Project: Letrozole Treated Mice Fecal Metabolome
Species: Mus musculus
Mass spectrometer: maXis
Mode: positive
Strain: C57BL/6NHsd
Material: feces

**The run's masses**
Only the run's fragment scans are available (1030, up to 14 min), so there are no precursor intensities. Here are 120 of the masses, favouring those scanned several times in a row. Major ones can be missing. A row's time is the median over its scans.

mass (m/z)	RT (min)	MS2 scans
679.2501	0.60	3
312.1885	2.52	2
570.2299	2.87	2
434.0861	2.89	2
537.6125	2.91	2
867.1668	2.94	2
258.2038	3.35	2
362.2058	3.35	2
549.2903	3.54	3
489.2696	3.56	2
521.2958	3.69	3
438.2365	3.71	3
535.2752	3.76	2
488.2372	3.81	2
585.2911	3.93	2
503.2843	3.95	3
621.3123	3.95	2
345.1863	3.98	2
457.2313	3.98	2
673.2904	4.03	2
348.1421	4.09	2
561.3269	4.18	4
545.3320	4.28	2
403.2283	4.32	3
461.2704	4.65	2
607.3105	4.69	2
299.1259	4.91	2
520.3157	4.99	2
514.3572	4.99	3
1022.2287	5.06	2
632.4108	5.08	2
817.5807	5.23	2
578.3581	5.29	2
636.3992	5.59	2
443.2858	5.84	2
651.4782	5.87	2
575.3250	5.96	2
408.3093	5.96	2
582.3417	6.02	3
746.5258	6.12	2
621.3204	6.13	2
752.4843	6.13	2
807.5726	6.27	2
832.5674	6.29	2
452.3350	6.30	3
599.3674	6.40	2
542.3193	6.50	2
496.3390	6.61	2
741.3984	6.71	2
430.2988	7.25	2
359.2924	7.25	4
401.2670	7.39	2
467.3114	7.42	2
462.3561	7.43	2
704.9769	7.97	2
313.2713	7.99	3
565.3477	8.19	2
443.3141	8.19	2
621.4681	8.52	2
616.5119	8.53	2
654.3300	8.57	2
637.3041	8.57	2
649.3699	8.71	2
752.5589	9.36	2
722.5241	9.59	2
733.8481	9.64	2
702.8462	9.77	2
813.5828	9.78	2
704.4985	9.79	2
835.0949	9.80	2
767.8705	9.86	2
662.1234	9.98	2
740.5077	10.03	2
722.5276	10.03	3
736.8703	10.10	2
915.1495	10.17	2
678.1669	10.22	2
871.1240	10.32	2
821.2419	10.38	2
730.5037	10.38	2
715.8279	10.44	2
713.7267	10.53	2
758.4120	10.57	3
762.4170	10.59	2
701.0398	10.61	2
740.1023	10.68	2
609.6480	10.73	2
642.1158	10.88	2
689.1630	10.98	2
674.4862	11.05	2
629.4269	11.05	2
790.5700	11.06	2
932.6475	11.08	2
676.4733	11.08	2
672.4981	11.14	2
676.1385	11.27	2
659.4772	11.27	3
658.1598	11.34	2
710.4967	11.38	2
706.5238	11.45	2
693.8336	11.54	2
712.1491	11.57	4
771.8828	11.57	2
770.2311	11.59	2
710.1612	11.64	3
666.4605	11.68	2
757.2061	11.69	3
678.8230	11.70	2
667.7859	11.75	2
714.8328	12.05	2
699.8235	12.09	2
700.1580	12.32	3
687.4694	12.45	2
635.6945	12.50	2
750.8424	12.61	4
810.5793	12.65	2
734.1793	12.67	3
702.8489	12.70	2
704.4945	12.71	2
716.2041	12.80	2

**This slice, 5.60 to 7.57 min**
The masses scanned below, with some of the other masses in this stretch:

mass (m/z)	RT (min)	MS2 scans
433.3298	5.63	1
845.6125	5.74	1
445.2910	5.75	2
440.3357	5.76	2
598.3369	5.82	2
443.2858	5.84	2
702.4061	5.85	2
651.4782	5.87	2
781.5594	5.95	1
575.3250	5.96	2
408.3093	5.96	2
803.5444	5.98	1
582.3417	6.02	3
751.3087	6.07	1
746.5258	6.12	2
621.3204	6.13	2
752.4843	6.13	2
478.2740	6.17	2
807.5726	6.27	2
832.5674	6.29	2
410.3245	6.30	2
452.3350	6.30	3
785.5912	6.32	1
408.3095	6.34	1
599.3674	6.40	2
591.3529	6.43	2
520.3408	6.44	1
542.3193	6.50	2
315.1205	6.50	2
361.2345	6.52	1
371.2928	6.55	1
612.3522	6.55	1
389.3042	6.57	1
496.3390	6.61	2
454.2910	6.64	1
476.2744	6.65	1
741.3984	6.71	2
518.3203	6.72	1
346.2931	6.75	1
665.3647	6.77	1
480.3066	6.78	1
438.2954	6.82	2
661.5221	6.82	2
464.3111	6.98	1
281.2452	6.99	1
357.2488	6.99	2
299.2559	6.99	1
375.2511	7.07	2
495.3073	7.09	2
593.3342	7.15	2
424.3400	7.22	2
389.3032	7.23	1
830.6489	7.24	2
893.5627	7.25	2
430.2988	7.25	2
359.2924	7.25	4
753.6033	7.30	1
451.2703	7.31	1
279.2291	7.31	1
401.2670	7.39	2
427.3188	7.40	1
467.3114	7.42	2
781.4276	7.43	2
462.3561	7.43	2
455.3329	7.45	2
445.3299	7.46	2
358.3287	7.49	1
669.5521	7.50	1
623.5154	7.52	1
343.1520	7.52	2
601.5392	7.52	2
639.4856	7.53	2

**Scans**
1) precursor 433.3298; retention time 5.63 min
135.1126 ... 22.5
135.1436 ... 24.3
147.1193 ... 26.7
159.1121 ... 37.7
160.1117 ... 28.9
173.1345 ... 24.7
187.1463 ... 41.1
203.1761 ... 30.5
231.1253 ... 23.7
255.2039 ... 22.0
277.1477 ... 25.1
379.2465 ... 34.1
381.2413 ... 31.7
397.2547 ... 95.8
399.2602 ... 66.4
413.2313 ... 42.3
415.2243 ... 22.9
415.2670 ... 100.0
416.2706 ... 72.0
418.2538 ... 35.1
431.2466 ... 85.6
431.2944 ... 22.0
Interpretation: Best ion formula, uncertain: C27H45O4+. Much of the strong signal is not assigned to this ion.

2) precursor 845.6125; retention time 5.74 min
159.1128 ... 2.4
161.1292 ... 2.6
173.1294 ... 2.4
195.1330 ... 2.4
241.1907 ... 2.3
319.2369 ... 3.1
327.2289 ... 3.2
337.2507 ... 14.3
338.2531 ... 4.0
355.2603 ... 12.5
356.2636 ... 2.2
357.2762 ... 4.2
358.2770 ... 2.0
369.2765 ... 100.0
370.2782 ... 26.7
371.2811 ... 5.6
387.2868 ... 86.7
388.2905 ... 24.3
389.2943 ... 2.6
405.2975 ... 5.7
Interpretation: Ion formula C50H85O10+; adduct and structure open. Confidence 0.99. Likely class: Steroids and steroid derivatives.
Annotated peaks: 405.2975: C25H41O4+; 387.2868: C25H39O3+; 369.2765: C25H37O2+; 357.2762: C24H37O2+; 355.2603: C24H35O2+; 337.2507: C24H33O+

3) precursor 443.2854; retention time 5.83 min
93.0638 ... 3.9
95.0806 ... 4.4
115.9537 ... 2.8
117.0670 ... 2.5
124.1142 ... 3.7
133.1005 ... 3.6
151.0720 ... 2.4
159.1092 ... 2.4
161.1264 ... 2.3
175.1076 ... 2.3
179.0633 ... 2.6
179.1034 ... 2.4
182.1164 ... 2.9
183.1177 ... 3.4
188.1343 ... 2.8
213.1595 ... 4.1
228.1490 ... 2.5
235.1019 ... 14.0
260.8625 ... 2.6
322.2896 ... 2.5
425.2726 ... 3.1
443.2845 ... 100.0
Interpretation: Precursor loses H2O to 425.2726. By mass alone: 133.1005 C10H13+.

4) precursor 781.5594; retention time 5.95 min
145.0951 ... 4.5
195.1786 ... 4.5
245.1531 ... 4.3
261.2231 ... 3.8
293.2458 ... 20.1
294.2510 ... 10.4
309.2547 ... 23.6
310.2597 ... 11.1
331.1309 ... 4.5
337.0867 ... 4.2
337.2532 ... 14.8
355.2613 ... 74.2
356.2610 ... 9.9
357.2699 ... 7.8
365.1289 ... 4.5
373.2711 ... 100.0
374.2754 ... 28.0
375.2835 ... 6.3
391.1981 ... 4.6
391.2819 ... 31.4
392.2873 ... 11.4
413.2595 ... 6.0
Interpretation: Ion formula C48H77O8+; adduct and structure open. Confidence 1.00. Likely class: Steroids and steroid derivatives.
Annotated peaks: 391.2819: C24H39O4+; 375.2835: C24H39O3+; 373.2711: C24H37O3+; 355.2613: C24H35O2+; 337.2532: C17H37O6+; 337.0867: C16H17O8+; 331.1309: C22H19O3+; 309.2547: C23H33+; 293.2458: C19H33O2+

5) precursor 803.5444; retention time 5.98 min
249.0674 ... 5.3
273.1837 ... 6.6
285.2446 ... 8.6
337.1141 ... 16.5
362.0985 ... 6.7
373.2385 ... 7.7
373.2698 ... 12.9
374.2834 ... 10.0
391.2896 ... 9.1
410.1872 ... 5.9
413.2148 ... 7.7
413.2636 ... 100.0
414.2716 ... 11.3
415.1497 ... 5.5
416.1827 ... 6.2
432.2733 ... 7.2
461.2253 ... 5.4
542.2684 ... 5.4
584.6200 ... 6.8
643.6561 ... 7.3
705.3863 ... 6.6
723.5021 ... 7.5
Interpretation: Best ion formula, uncertain: C48H76NaO8+. Confidence 0.53.
Annotated peaks: 461.2253: C27H34NaO5+; 413.2148: C21H33O8+; 273.1837: C18H25O2+

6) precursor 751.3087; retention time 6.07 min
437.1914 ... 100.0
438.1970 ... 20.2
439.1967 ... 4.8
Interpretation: No annotation.

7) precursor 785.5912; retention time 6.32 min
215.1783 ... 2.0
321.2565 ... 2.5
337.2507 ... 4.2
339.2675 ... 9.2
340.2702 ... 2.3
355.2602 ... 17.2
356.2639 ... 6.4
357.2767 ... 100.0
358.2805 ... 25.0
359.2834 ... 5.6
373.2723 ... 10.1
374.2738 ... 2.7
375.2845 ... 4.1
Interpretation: Ion formula C48H81O8+; adduct and structure open. Confidence 1.00. Likely class: Steroids and steroid derivatives.
Annotated peaks: 375.2845: C24H39O3+; 357.2767: C24H37O2+; 355.2602: C24H35O2+; 337.2507: C24H33O+

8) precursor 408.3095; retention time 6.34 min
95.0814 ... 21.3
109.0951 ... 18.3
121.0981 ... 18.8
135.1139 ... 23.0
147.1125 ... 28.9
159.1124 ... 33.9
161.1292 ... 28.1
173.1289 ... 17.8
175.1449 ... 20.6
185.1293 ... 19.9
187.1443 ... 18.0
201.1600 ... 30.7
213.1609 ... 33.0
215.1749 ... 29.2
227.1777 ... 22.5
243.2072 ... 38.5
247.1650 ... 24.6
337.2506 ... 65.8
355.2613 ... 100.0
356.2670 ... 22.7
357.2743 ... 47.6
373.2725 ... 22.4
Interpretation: Tentative formulas, best first: C24H42NO4+, score 0.61. Under C24H42NO4+: assigned product ions: 355.2613 C24H35O2+, 337.2506 C24H33O+, 247.1650 C16H23O2+, 243.2072 C18H27+, 213.1609 C16H21+, 185.1293 C14H17+.

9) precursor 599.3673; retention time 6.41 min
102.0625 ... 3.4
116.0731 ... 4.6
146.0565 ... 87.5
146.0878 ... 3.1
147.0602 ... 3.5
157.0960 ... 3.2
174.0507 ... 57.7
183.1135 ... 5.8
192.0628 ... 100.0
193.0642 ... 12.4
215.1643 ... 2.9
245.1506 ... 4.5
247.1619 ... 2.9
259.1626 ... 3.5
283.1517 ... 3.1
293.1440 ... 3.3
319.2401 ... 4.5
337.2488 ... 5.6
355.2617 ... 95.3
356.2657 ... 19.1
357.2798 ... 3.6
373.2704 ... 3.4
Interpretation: C34H51N2O7+; most likely C34H47NO7 as [M+NH4]+. No structure assigned. Confidence 0.95. Likely class: Steroids and steroid derivatives.
Annotated peaks: 355.2617: C24H35O2+; 337.2488: C24H33O+; 319.2401: C24H31+; 245.1506: C16H21O2+; 192.0628: C10H10NO3+
Possible structures for C34H47NO7 [M+NH4]+ (probability): CC(CCC(=O)O)C1CCC2C3C(O)CC4CC(OC(=O)CC5C(=O)Nc6ccccc65)CCC4(C)C3CC(O)C12C (in silico) 15%; not listed 85%

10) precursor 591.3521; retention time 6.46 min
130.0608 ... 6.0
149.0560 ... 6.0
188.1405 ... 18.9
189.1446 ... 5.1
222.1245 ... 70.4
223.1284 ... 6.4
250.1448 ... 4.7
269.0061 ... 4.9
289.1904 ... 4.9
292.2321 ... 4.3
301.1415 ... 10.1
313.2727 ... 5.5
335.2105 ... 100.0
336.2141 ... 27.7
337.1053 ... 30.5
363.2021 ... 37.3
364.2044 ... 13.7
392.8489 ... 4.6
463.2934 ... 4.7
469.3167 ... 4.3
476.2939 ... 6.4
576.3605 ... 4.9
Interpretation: Best ion formula, uncertain: C34H47N4O5+. Confidence 0.63.
Annotated peaks: 469.3167: C32H41N2O+; 363.2021: C23H27N2O2+; 337.1053: C20H17O5+; 289.1904: C22H25+; 222.1245: C16H16N+; 188.1405: C13H18N+

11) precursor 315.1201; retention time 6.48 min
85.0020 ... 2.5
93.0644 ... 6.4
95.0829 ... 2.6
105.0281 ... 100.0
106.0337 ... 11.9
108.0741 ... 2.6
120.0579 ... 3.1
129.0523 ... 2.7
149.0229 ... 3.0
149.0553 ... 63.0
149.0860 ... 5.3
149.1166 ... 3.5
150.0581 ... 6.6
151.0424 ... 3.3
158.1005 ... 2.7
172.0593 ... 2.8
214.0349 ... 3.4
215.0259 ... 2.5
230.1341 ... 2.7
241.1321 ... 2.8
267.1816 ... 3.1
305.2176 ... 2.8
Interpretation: Ion formula C18H19O5+; adduct and structure open. Much of the strong signal is not assigned to this ion.

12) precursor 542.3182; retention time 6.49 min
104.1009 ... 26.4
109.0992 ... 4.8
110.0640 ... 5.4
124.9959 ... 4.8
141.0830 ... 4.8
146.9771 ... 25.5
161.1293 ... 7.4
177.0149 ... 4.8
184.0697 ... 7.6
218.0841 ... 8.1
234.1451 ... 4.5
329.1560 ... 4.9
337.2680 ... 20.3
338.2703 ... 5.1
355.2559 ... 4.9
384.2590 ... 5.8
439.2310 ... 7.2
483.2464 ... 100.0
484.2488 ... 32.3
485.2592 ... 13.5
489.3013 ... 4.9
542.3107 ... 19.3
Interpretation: Ion formula C26H50NNaO7P+; adduct and structure open.

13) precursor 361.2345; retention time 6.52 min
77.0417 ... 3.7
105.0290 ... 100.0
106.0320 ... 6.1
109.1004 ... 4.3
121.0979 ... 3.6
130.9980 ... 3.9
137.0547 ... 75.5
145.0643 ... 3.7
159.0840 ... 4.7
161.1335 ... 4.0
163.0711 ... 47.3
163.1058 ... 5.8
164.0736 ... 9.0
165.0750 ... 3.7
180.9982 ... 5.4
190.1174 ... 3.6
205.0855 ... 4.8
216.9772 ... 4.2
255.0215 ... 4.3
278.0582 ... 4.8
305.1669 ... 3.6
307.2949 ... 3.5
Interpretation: Best ion formula, uncertain: C20H34NaO4+. Confidence 0.55.
Annotated peaks: 163.0711: C8H12NaO2+; 137.0547: C6H10NaO2+; 109.1004: C8H13+; 105.0290: C5H6NaO+

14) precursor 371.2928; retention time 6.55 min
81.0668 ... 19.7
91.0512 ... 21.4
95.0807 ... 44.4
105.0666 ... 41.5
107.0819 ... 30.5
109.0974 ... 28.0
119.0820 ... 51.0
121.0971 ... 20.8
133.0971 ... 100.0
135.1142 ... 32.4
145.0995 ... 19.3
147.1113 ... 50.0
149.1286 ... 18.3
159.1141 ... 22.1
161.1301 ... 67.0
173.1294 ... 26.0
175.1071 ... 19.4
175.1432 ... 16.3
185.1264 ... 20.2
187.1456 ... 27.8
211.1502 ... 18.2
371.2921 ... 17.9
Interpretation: Ion formula C25H39O2+; adduct and structure open. This scan alone may not settle the call. Much of the strong signal is not assigned to this ion.

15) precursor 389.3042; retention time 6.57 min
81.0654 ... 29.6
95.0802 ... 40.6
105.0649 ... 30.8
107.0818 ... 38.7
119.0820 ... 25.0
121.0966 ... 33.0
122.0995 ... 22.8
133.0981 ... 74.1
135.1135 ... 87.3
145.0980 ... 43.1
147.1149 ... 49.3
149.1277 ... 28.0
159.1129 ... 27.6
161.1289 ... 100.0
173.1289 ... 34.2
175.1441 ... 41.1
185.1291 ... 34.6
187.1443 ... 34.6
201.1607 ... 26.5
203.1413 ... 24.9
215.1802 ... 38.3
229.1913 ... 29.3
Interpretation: Ion formula C25H41O3+; adduct and structure open. This scan alone may not settle the call. Much of the strong signal is not assigned to this ion.

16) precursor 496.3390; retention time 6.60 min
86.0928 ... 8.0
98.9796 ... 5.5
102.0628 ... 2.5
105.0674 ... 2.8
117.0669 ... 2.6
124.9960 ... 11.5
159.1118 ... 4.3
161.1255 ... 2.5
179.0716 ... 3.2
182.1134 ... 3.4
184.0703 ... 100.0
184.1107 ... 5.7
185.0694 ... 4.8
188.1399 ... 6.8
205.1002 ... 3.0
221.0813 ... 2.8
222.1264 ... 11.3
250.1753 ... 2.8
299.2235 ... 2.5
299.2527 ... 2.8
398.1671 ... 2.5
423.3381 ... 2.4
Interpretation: Ion formula C24H51NO7P+; adduct and structure open. Confidence 0.99. Likely class: Glycerophospholipids.
Annotated peaks: 222.1264: C16H16N+; 184.1107: C13H14N+; 184.0703: C5H15NO4P+

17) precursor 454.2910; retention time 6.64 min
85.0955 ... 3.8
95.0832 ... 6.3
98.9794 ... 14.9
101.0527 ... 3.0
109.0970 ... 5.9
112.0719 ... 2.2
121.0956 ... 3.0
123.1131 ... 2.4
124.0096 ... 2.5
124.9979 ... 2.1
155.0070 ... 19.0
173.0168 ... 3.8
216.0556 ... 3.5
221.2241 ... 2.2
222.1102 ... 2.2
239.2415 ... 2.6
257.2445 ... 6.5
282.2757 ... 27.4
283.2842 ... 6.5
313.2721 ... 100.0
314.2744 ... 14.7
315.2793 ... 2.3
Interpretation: Fragments are those of a lysophosphatidylethanolamine. Mass fits LPE 16:0, C21H44NO7P, as [M+H]+. The spectrum gives chain length, not branching or attachment site.
Annotated peaks: 313.2721: C19H37O3+; 282.2757: C18H36NO+; 257.2445: C16H33O2+

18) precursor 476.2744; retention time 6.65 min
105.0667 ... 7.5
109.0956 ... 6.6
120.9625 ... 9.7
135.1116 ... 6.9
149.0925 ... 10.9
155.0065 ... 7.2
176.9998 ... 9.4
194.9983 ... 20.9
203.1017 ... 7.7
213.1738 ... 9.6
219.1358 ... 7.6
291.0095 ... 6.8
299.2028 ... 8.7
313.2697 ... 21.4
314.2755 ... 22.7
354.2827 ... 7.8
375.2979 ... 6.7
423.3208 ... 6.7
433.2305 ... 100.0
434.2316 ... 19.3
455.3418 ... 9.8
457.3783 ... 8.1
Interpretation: Comes out with scan 17, and the two masses fit one molecule, C21H44NO7P, as [M+H]+ there and [M+Na]+ here. A weak lead: LPE 16:0, C21H44NO7P, [M+Na]+. Confidence 0.55.
Annotated peaks: 433.2305: C19H39NaO7P+; 313.2697: C19H37O3+; 219.1358: C14H19O2+; 149.0925: C8H14NaO+

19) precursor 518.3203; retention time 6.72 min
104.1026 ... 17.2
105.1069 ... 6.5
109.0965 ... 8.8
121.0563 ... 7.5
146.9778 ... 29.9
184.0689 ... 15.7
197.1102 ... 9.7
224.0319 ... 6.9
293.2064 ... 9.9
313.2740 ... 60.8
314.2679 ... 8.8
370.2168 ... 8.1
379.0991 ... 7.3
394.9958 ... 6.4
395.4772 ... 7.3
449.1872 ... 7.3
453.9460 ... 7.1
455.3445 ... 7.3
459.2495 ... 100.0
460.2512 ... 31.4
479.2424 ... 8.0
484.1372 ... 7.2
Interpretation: Ion formula C24H50NNaO7P+; adduct and structure open.

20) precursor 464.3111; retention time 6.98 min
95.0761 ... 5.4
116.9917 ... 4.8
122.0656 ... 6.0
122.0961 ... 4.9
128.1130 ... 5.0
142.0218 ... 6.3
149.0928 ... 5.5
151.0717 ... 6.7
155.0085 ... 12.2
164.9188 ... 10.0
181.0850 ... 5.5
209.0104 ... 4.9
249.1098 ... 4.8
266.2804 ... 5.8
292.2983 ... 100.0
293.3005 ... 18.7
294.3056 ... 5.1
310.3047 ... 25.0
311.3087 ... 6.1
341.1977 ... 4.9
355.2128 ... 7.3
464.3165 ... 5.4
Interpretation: Ion formula C23H47NO6P+; adduct and structure open. Confidence 0.96. Likely class: Glycerophospholipids.
Annotated peaks: 292.2983: C20H38N+; 266.2804: C18H36N+; 181.0850: C10H13O3+; 155.0085: C3H8O5P+; 122.0961: C8H12N+

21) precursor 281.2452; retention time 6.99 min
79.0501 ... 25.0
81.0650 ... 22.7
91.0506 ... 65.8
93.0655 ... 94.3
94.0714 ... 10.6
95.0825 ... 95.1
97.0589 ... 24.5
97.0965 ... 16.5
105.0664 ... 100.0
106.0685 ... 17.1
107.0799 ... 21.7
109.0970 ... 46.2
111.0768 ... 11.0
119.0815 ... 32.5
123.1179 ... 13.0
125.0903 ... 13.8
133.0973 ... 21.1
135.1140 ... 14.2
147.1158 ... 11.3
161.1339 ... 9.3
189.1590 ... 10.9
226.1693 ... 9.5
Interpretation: No annotation.

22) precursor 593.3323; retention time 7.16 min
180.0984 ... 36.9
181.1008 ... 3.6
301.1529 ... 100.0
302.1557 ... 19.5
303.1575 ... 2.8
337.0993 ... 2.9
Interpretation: Ion formula C33H45N4O6+; adduct and structure open. Confidence 1.00. Likely class: Tetrapyrroles and derivatives.
Annotated peaks: 301.1529: C17H21N2O3+

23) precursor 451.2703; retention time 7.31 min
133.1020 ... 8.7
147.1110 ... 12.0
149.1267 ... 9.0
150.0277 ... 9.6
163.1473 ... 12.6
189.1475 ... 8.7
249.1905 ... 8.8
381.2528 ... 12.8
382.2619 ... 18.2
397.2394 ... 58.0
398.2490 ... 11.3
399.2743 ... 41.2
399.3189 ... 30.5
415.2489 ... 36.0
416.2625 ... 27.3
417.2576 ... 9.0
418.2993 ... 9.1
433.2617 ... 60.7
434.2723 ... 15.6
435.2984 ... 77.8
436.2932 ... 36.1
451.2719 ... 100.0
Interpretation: By mass alone: 163.1473 C12H19+, 150.0277 C6H4N3O2+, 149.1267 C6H17N2O2+, 147.1110 C6H15N2O2+.

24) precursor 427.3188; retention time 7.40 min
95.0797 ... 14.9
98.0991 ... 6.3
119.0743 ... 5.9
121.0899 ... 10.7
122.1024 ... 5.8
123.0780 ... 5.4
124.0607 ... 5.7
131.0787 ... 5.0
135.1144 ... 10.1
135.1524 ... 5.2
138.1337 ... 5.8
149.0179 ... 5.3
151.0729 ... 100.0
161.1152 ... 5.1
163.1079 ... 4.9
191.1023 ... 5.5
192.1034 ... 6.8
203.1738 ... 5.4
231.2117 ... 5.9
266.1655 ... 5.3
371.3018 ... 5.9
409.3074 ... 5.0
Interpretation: Ion formula C28H43O3+; adduct and structure open. Confidence 0.93. Likely class: Prenol lipids.
Annotated peaks: 409.3074: C28H41O2+; 161.1152: C8H17O3+; 151.0729: C9H11O2+; 135.1144: C10H15+; 123.0780: C8H11O+

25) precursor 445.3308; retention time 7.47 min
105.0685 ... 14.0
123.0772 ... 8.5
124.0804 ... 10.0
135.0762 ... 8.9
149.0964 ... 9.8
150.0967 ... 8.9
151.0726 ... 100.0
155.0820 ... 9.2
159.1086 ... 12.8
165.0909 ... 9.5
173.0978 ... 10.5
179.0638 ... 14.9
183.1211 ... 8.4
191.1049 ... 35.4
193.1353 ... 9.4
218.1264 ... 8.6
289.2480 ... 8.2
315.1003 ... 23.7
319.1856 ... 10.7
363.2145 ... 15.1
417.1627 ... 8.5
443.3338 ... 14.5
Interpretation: Best ion formula, uncertain: C28H45O4+. Confidence 0.88.
Annotated peaks: 319.1856: C19H27O4+; 289.2480: C20H33O+; 191.1049: C12H15O2+; 151.0726: C9H11O2+; 105.0685: C8H9+

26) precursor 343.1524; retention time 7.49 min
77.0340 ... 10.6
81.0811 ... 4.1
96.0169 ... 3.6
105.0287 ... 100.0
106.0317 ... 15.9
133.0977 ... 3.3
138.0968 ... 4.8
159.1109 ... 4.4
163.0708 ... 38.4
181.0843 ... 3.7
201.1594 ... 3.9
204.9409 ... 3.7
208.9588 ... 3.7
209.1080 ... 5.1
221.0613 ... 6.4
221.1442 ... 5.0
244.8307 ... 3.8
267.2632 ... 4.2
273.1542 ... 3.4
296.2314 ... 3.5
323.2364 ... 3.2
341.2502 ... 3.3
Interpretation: Ion formula C20H23O5+; adduct and structure open. Much of the strong signal is not assigned to this ion.

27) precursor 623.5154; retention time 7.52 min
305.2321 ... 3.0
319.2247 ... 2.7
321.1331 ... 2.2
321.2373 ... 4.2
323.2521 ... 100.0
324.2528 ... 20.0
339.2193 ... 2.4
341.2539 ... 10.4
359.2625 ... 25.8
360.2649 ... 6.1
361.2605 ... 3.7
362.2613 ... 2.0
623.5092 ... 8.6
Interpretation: Ion formula C36H72NaO6+; adduct and structure open. Confidence 0.97.
Annotated peaks: 623.5092: C36H72NaO6+ precursor; 323.2521: C18H36NaO3+

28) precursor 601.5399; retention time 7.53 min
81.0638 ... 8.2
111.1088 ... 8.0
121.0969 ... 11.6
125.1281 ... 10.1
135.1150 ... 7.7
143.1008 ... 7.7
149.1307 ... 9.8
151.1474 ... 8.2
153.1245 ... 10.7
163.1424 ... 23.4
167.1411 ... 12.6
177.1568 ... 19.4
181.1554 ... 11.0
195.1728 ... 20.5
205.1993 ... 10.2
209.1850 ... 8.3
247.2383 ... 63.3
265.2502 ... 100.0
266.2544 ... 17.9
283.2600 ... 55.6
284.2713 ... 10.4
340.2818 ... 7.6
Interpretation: Best ion formula, uncertain: C36H73O6+. Confidence 0.55.
Annotated peaks: 283.2600: C18H35O2+; 265.2502: C18H33O+; 247.2383: C18H31+; 195.1728: C13H23O+; 167.1411: C11H19O+; 151.1474: C11H19+; 149.1307: C11H17+; 135.1150: C10H15+

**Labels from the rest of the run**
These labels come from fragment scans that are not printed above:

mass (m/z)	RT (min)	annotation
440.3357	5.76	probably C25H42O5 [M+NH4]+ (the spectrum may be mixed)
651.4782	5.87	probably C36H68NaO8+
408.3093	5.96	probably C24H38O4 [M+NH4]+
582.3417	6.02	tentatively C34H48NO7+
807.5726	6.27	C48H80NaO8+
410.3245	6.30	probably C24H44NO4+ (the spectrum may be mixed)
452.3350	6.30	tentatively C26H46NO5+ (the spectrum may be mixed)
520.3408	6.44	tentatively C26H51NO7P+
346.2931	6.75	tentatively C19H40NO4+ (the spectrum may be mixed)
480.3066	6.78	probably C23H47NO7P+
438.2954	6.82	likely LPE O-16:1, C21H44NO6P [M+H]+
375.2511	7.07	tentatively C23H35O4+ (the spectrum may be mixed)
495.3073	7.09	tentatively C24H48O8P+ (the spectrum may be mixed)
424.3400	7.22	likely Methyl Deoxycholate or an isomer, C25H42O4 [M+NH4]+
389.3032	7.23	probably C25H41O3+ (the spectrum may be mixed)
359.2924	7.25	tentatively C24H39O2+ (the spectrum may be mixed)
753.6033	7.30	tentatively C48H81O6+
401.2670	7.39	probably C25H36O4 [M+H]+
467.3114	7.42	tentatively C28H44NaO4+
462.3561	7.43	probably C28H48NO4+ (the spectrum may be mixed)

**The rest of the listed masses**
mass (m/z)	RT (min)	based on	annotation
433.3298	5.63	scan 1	tentatively C27H45O4+ (the spectrum may be mixed)
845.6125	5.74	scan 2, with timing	probably [2M+H]+ of the molecule that gives 440.3357 (C25H42O5)
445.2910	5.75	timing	probably [M+Na]+ of the molecule that gives 440.3357 (C25H42O5)
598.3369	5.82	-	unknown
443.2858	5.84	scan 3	unknown
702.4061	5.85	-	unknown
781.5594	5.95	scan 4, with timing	probably [2M+H]+ of the molecule that gives 408.3093 (C24H38O4)
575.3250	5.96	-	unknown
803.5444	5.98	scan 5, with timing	probably [2M+Na]+ of the molecule that gives 408.3093 (C24H38O4)
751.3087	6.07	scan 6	unknown
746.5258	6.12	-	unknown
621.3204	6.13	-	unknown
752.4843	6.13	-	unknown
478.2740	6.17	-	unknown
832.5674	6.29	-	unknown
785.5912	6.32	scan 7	C48H81O8+
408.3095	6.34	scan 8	unknown
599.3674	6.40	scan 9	probably C34H47NO7 [M+NH4]+
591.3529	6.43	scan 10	tentatively C34H47N4O5+
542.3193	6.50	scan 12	probably C26H50NNaO7P+
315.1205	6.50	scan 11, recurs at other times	probably C18H19O5+ (the spectrum may be mixed) (perhaps background, or a peak's tail)
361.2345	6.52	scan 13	tentatively C20H34NaO4+
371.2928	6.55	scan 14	probably C25H39O2+ (the spectrum may be mixed)
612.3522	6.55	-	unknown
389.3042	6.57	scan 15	probably C25H41O3+ (the spectrum may be mixed)
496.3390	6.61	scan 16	C24H51NO7P+
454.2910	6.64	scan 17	LPE 16:0, C21H44NO7P [M+H]+
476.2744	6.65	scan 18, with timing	probably [M+Na]+ of the molecule that gives 454.2910 (LPE 16:0)
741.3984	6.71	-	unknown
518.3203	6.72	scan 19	probably C24H50NNaO7P+
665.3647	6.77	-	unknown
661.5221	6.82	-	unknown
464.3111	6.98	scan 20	C23H47NO6P+
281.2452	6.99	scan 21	unknown
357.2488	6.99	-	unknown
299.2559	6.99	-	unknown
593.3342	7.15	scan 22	C33H45N4O6+
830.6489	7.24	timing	probably [2M+NH4]+ of the molecule that gives 424.3400 (likely Methyl Deoxycholate or an isomer)
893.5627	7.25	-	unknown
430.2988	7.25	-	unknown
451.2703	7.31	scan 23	unknown
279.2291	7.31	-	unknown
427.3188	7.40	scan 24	C28H43O3+
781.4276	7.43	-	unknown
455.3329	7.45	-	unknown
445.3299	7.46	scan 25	tentatively C28H45O4+
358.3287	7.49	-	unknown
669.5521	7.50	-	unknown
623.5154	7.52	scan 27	C36H72NaO6+
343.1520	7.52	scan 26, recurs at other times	probably C20H23O5+ (the spectrum may be mixed) (perhaps background, or a peak's tail)
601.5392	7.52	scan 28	tentatively C36H73O6+
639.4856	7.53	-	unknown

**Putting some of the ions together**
- At 5.76 min, 3 masses probably come from one molecule, C25H42O5: 440.3357 [M+NH4]+, 445.2910 [M+Na]+ and 845.6125 [2M+H]+.
- At 5.96 min, 3 masses probably come from one molecule, C24H38O4: 408.3093 [M+NH4]+, 781.5594 [2M+H]+ and 803.5444 [2M+Na]+.
- At 6.64 min, 2 masses probably come from one molecule, LPE 16:0 (C21H44NO7P): 454.2910 [M+H]+ and 476.2744 [M+Na]+.
- At 7.22 min, 2 masses probably come from one molecule, likely Methyl Deoxycholate or an isomer (C25H42O4): 424.3400 [M+NH4]+ and 830.6489 [2M+NH4]+.